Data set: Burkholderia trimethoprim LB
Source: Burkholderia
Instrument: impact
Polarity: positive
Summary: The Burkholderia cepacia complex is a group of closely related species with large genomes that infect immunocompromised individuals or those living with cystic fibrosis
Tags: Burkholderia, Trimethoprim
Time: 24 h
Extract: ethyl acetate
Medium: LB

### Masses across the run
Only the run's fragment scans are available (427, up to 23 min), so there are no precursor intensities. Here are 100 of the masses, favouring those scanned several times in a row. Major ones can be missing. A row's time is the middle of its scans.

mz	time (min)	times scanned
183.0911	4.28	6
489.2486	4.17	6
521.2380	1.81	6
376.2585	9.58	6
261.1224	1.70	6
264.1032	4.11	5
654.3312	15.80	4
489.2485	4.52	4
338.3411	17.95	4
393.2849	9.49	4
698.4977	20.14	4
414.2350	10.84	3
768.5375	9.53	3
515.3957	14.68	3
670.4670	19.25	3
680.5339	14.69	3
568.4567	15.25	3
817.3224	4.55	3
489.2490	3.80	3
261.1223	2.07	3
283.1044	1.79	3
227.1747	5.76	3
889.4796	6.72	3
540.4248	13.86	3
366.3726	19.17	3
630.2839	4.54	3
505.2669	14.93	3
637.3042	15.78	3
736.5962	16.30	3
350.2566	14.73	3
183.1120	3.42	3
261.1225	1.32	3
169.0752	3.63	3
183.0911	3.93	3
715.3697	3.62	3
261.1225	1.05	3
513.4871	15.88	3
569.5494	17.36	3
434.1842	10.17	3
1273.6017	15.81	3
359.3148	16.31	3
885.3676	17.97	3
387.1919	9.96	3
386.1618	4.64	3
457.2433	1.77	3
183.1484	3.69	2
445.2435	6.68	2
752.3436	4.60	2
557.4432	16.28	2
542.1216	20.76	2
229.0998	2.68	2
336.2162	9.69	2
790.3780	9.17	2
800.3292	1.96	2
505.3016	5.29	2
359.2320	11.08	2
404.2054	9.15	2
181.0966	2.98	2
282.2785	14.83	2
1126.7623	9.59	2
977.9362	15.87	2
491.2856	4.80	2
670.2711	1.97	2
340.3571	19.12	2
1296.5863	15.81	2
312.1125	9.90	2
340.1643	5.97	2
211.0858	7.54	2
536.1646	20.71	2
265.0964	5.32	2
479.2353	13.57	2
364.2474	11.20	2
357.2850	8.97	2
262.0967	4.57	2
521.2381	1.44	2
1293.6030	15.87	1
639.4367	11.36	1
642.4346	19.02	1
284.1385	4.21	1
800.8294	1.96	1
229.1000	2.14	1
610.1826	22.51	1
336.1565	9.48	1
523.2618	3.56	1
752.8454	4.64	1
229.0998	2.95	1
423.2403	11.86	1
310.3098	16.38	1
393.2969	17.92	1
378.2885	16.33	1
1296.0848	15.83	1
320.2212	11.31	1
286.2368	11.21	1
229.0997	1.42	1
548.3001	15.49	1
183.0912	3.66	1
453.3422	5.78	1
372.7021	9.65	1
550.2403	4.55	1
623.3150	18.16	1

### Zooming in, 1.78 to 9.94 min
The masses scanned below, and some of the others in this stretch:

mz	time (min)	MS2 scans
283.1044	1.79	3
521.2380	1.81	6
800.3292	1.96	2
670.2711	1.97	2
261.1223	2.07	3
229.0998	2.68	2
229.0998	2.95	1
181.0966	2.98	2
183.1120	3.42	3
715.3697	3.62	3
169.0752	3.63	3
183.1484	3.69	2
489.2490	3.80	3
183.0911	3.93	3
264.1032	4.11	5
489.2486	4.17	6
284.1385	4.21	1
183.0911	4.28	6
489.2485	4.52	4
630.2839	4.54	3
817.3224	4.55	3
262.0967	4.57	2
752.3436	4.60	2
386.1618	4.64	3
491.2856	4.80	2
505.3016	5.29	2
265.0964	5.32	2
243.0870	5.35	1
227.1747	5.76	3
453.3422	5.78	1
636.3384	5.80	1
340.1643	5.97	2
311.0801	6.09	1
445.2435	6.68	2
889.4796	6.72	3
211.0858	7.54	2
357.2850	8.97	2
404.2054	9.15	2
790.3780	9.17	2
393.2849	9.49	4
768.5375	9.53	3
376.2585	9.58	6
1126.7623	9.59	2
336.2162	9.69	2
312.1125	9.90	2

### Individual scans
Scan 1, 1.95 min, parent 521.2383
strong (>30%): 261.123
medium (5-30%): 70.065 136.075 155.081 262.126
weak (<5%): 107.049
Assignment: Composition C28H33N4O6+; not identified further. Likely class: Carboxylic acids and derivatives.
Annotated peaks:
m/z 70.065 C4H8N+
m/z 107.049 C7H7O+
m/z 136.075 C8H10NO+
m/z 155.081 C7H11N2O2+
m/z 261.123 C14H17N2O3+

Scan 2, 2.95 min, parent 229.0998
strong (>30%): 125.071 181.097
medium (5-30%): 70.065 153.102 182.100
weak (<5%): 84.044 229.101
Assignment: Composition C10H17N2O2S+; not identified further.
Annotated peaks:
m/z 70.065 C4H8N+
m/z 125.071 C6H9N2O+
m/z 153.102 C8H13N2O+
m/z 181.097 C9H13N2O2+
m/z 229.101 C10H17N2O2S+ precursor

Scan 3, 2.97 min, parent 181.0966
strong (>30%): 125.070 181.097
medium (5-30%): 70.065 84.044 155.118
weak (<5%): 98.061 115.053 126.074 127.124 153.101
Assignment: Composition C9H13N2O2+; not identified further. Possibly formed in the source.
Annotated peaks:
m/z 70.065 C4H8N+
m/z 84.044 C4H6NO+
m/z 98.061 C5H8NO+
m/z 125.070 C6H9N2O+
m/z 153.101 C8H13N2O+
m/z 181.097 C9H13N2O2+ precursor

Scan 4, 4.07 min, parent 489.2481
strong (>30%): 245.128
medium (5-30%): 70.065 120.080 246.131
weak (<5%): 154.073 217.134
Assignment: Composition C28H33N4O4+; not identified further. Likely class: Carboxylic acids and derivatives.
Annotated peaks:
m/z 70.065 C4H8N+
m/z 120.080 C8H10N+
m/z 245.128 C14H17N2O2+

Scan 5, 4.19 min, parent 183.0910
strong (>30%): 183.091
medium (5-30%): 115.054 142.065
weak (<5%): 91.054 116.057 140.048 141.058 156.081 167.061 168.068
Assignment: Best structure, with high confidence: Harman, Cc1nccc2c1[nH]c1ccccc12 (C12H10N2, [M+H]+). Likely class: Harmala alkaloids.
Structure candidates for C12H10N2 [M+H]+, most likely first:
93% Harman, Cc1nccc2c1[nH]c1ccccc12
7% other
Annotated peaks:
m/z 91.054 C7H7+
m/z 115.054 C9H7+
m/z 142.065 C10H8N+
m/z 156.081 C11H10N+
m/z 168.068 C11H8N2+•
m/z 183.091 C12H11N2+ precursor

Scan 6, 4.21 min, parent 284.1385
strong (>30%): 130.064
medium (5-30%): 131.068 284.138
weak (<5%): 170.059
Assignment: [M+H]+ of C16H17N3O2: cyclo(L-Trp-L-Pro), O=C1NC(Cc2c[nH]c3ccccc23)C(=O)N2CCCC12, or an isomer much like it. Likely class: Carboxylic acids and derivatives.
Annotated peaks:
m/z 130.064 C9H8N+
m/z 170.059 C11H8NO+
m/z 284.138 C16H18N3O2+ precursor

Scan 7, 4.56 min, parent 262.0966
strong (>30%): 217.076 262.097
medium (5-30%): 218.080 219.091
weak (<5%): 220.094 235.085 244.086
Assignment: Composition C16H12N3O+; not identified further.
Annotated peaks:
m/z 217.076 C15H9N2+
m/z 219.091 C15H11N2+
m/z 235.085 C15H11N2O+
m/z 262.097 C16H12N3O+ precursor

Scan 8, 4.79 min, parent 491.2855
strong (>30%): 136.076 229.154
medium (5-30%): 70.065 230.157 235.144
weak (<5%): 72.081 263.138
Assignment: Composition C25H39N4O6+; not identified further. Likely class: Carboxylic acids and derivatives.
Annotated peaks:
m/z 70.065 C4H8N+
m/z 136.076 C8H10NO+
m/z 229.154 C11H21N2O3+
m/z 235.144 C13H19N2O2+

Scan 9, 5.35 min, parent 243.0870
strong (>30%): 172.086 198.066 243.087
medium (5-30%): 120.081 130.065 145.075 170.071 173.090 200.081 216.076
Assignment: [M+H]+, C12H10N4O2, Cc1cc2nc3[nH]c(=O)[nH]c(=O)c3nc2cc1C, lumichrome [level 2]. Belongs to Organoheterocyclic compounds / Pteridines and derivatives.
Annotated peaks:
m/z 130.065 C9H8N+
m/z 145.075 C9H9N2+
m/z 170.071 C10H8N3+
m/z 172.086 C10H10N3+
m/z 198.066 C11H8N3O+
m/z 200.081 C11H10N3O+
m/z 216.076 C11H10N3O2+
m/z 243.087 C12H11N4O2+ precursor

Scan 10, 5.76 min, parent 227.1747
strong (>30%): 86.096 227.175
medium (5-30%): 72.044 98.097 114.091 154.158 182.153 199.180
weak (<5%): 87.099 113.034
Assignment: Composition C12H23N2O2+; not identified further. Likely class: Carboxylic acids and derivatives.
Annotated peaks:
m/z 72.044 C3H6NO+
m/z 86.096 C5H12N+
m/z 98.097 C6H12N+
m/z 113.034 C4H5N2O2+
m/z 114.091 C6H12NO+
m/z 154.158 C10H20N+
m/z 182.153 C11H20NO+
m/z 199.180 C11H23N2O+
m/z 227.175 C12H23N2O2+ precursor

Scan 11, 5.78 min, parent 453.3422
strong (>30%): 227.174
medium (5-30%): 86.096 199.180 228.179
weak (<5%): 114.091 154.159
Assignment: Composition C24H45N4O4+; not identified further. Likely class: Carboxylic acids and derivatives.
Annotated peaks:
m/z 86.096 C5H12N+
m/z 114.091 C6H12NO+
m/z 154.159 C10H20N+
m/z 199.180 C11H23N2O+
m/z 227.174 C12H23N2O2+

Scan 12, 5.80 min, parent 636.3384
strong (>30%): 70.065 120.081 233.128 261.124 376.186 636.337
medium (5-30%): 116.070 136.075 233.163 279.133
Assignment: Ion C34H46N5O7+, likely [M+H]+ of C34H45N5O7; structure open.
Structure candidates for C34H45N5O7 [M+H]+, most likely first:
7% CCC(C)C(NC(=O)C(N)Cc1ccccc1)C(=O)N1CCCC1C(=O)NC(Cc1ccc(O)cc1)C(=O)N1CCCC1C(=O)O (in silico)
3% CC(C)CC(NC(=O)C(N)Cc1ccccc1)C(=O)N1CCCC1C(=O)NC(Cc1ccc(O)cc1)C(=O)N1CCCC1C(=O)O (in silico)
90% other
Annotated peaks:
m/z 70.065 C4H8N+
m/z 116.070 C5H10NO2+
m/z 120.081 C8H10N+
m/z 136.075 C8H10NO+
m/z 233.128 C13H17N2O2+
m/z 233.163 C12H19N5+•
m/z 279.133 C14H19N2O4+
m/z 376.186 C19H26N3O5+
m/z 636.337 C34H46N5O7+ precursor

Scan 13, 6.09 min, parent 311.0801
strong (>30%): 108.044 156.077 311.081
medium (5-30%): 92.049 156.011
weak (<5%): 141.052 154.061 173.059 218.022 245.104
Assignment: [M+H]+, C12H14N4O4S, COc1cc(NS(=O)(=O)c2ccc(N)cc2)nc(OC)n1, Sulfadimethoxine [level 2] Ambiguous: Sulfadoxine (COc1ncnc(NS(=O)(=O)c2ccc(N)cc2)c1OC) fits too. (Benzene and substituted derivatives).
Annotated peaks:
m/z 92.049 C6H6N+
m/z 108.044 C6H6NO+
m/z 154.061 C6H8N3O2+
m/z 156.011 C6H6NO2S+
m/z 156.077 C6H10N3O2+
m/z 218.022 C6H8N3O4S+
m/z 311.081 C12H15N4O4S+ precursor

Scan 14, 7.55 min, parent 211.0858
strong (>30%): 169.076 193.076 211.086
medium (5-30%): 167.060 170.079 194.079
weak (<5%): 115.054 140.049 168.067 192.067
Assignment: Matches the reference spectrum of 1-acetyl beta carboline. Formula C13H10N2O, ion [M+H]+, structure CC(=O)c1nccc2c1[nH]c1ccccc12. Belongs to Alkaloids and derivatives > Harmala alkaloids.
Annotated peaks:
m/z 167.060 C11H7N2+
m/z 169.076 C11H9N2+
m/z 193.076 C13H9N2+
m/z 211.086 C13H11N2O+ precursor

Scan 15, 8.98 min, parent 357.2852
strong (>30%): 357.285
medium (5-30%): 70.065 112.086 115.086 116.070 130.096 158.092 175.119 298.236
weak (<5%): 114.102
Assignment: Tentative: Arg-C12:0 (C18H36N4O3, [M+H]+), CCCCCCCCCCCC(=O)NC(CCCN=C(N)N)C(=O)O, or a close isomer. Chain, branch and double-bond positions are not determined. Class: Organic acids and derivatives > Carboxylic acids and derivatives.
Annotated peaks:
m/z 70.065 C4H8N+
m/z 112.086 C5H10N3+
m/z 114.102 C5H12N3+
m/z 115.086 C5H11N2O+
m/z 116.070 C5H10NO2+
m/z 158.092 C6H12N3O2+
m/z 175.119 C6H15N4O2+
m/z 357.285 C18H37N4O3+ precursor

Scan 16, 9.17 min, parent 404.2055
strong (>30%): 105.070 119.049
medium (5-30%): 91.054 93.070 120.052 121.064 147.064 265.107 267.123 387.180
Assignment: Ion C22H30NO6+, likely [M+NH4]+ of C22H26O6; structure open.
Structure candidates for C22H26O6 [M+NH4]+, most likely first:
44% Cc1ccc(C2OC3COC(c4ccc(C)cc4)OC3C(C(O)CO)O2)cc1
7% Cc1ccc(C2OCC(C(O)C(O)C3COC(c4ccc(C)cc4)O3)O2)cc1
4% Cc1ccc(C2OCC(C3OC(c4ccc(C)cc4)OC3C(O)CO)O2)cc1
3% Cc1cccc(C2OC3COC(c4cccc(C)c4)OC3C(C(O)CO)O2)c1
42% other
Annotated peaks:
m/z 91.054 C7H7+
m/z 93.070 C7H9+
m/z 105.070 C8H9+
m/z 119.049 C8H7O+
m/z 121.064 C8H9O+
m/z 147.064 C6H11O4+
m/z 265.107 C14H17O5+
m/z 267.123 C14H19O5+
m/z 387.180 C22H27O6+

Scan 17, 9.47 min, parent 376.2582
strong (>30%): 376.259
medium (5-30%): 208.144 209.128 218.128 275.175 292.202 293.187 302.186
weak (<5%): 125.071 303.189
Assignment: Composition C21H34N3O3+; not identified further. Likely class: Benzene and substituted derivatives.
Annotated peaks:
m/z 125.071 C6H9N2O+
m/z 208.144 C11H18N3O+
m/z 209.128 C11H17N2O2+
m/z 218.128 C12H16N3O+
m/z 275.175 C16H23N2O2+
m/z 292.202 C16H26N3O2+
m/z 293.187 C19H23N3+•
m/z 302.186 C17H24N3O2+
m/z 376.259 C21H34N3O3+ precursor

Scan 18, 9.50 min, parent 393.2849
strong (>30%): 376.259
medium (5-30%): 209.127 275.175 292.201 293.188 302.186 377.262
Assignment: Composition C21H37N4O3+; not identified further. Likely class: Benzene and substituted derivatives.
Annotated peaks:
m/z 209.127 C11H17N2O2+
m/z 275.175 C16H23N2O2+
m/z 292.201 C16H26N3O2+
m/z 302.186 C19H26O3+•
m/z 376.259 C21H34N3O3+

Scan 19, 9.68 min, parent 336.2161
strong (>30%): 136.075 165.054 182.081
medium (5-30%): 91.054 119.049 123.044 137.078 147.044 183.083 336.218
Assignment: [M+H]+, C19H29NO4, CCCCCCCCCC(=O)NC(Cc1ccc(O)cc1)C(=O)O, C10:0 N-Acyl Tyrosine [level 2] Stereochemistry is not determined. (Organic acids and derivatives > Carboxylic acids and derivatives).
Annotated peaks:
m/z 91.054 C7H7+ benzyl/tropylium
m/z 119.049 C8H7O+
m/z 123.044 C7H7O2+
m/z 136.075 C8H10NO+ tyrosine immonium
m/z 147.044 C9H7O2+
m/z 165.054 C9H9O3+
m/z 182.081 C9H12NO3+
m/z 336.218 C19H30NO4+ precursor

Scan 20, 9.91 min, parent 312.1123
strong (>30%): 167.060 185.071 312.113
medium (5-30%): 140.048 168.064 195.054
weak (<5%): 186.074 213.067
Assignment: Ion C20H14N3O+, likely [M+H]+ of C20H13N3O; structure open.
Structure candidates for C20H13N3O [M+H]+, most likely first:
50% (1H-Indol-3-yl)(9H-pyrido[3,4-b]indol-1-yl)methanone, O=C(c1c[nH]c2ccccc12)c1nccc2c1[nH]c1ccccc12
12% Marinoquinoline F, O=C(c1c[nH]c2ccccc12)c1nc2ccccc2c2cc[nH]c12
38% other
Annotated peaks:
m/z 140.048 C10H6N+
m/z 167.060 C11H7N2+
m/z 185.071 C11H9N2O+
m/z 195.054 C12H7N2O+
m/z 312.113 C20H14N3O+ precursor

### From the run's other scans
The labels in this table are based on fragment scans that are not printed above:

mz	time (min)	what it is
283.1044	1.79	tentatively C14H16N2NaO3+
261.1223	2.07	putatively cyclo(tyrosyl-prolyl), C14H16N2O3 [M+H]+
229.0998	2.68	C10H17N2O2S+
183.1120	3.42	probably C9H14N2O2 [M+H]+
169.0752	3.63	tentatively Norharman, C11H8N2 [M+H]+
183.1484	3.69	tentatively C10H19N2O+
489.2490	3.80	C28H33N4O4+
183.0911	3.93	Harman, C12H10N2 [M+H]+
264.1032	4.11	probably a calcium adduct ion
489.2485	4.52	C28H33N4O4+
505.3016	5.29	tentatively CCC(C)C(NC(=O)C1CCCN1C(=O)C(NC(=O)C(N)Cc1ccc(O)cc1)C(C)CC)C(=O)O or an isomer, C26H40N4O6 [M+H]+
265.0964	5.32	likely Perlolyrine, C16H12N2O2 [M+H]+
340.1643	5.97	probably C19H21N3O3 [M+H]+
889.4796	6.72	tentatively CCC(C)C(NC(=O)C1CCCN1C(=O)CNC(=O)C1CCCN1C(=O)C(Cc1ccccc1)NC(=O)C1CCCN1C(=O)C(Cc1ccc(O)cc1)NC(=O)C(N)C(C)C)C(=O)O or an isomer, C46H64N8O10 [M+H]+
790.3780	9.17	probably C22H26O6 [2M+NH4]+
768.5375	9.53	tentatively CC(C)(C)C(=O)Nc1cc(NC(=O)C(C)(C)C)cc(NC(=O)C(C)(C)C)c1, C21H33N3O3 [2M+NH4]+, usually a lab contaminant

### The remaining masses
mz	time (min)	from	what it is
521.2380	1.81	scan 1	C28H33N4O6+
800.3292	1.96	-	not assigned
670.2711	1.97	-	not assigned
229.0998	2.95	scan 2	C10H17N2O2S+
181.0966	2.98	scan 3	C9H13N2O2+
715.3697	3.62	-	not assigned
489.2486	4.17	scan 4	C28H33N4O4+
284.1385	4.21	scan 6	cyclo(L-Trp-L-Pro) or an isomer, C16H17N3O2 [M+H]+
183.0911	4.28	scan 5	Harman, C12H10N2 [M+H]+
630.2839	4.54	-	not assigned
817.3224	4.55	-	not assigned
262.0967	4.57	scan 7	C16H12N3O+
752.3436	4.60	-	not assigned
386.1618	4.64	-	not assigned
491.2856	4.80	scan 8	C25H39N4O6+
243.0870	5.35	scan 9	putatively lumichrome, C12H10N4O2 [M+H]+
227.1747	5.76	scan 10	C12H23N2O2+
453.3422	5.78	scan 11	C24H45N4O4+
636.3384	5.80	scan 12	probably C34H45N5O7 [M+H]+
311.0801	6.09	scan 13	putatively Sulfadimethoxine or an isomer, C12H14N4O4S [M+H]+, often an added standard
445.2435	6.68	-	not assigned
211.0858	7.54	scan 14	putatively 1-acetyl beta carboline, C13H10N2O [M+H]+
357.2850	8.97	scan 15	tentatively Arg-C12:0 or an isomer, C18H36N4O3 [M+H]+
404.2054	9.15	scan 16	probably C22H26O6 [M+NH4]+
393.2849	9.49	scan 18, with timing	probably [M+NH4]+ of the molecule that gives 768.5375 (C21H33N3O3), usually a lab contaminant
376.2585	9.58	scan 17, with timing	probably [M+H]+ of the molecule that gives 768.5375 (C21H33N3O3), usually a lab contaminant
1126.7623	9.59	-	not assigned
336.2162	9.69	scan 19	putatively C10:0 N-Acyl Tyrosine, C19H29NO4 [M+H]+
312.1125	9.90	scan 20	probably C20H13N3O [M+H]+

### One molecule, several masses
- At 9.53 min, 3 masses probably come from one molecule, tentatively CC(C)(C)C(=O)Nc1cc(NC(=O)C(C)(C)C)cc(NC(=O)C(C)(C)C)c1 (C21H33N3O3), usually a lab contaminant: 768.5375 [2M+NH4]+, 376.2585 [M+H]+ and 393.2849 [M+NH4]+.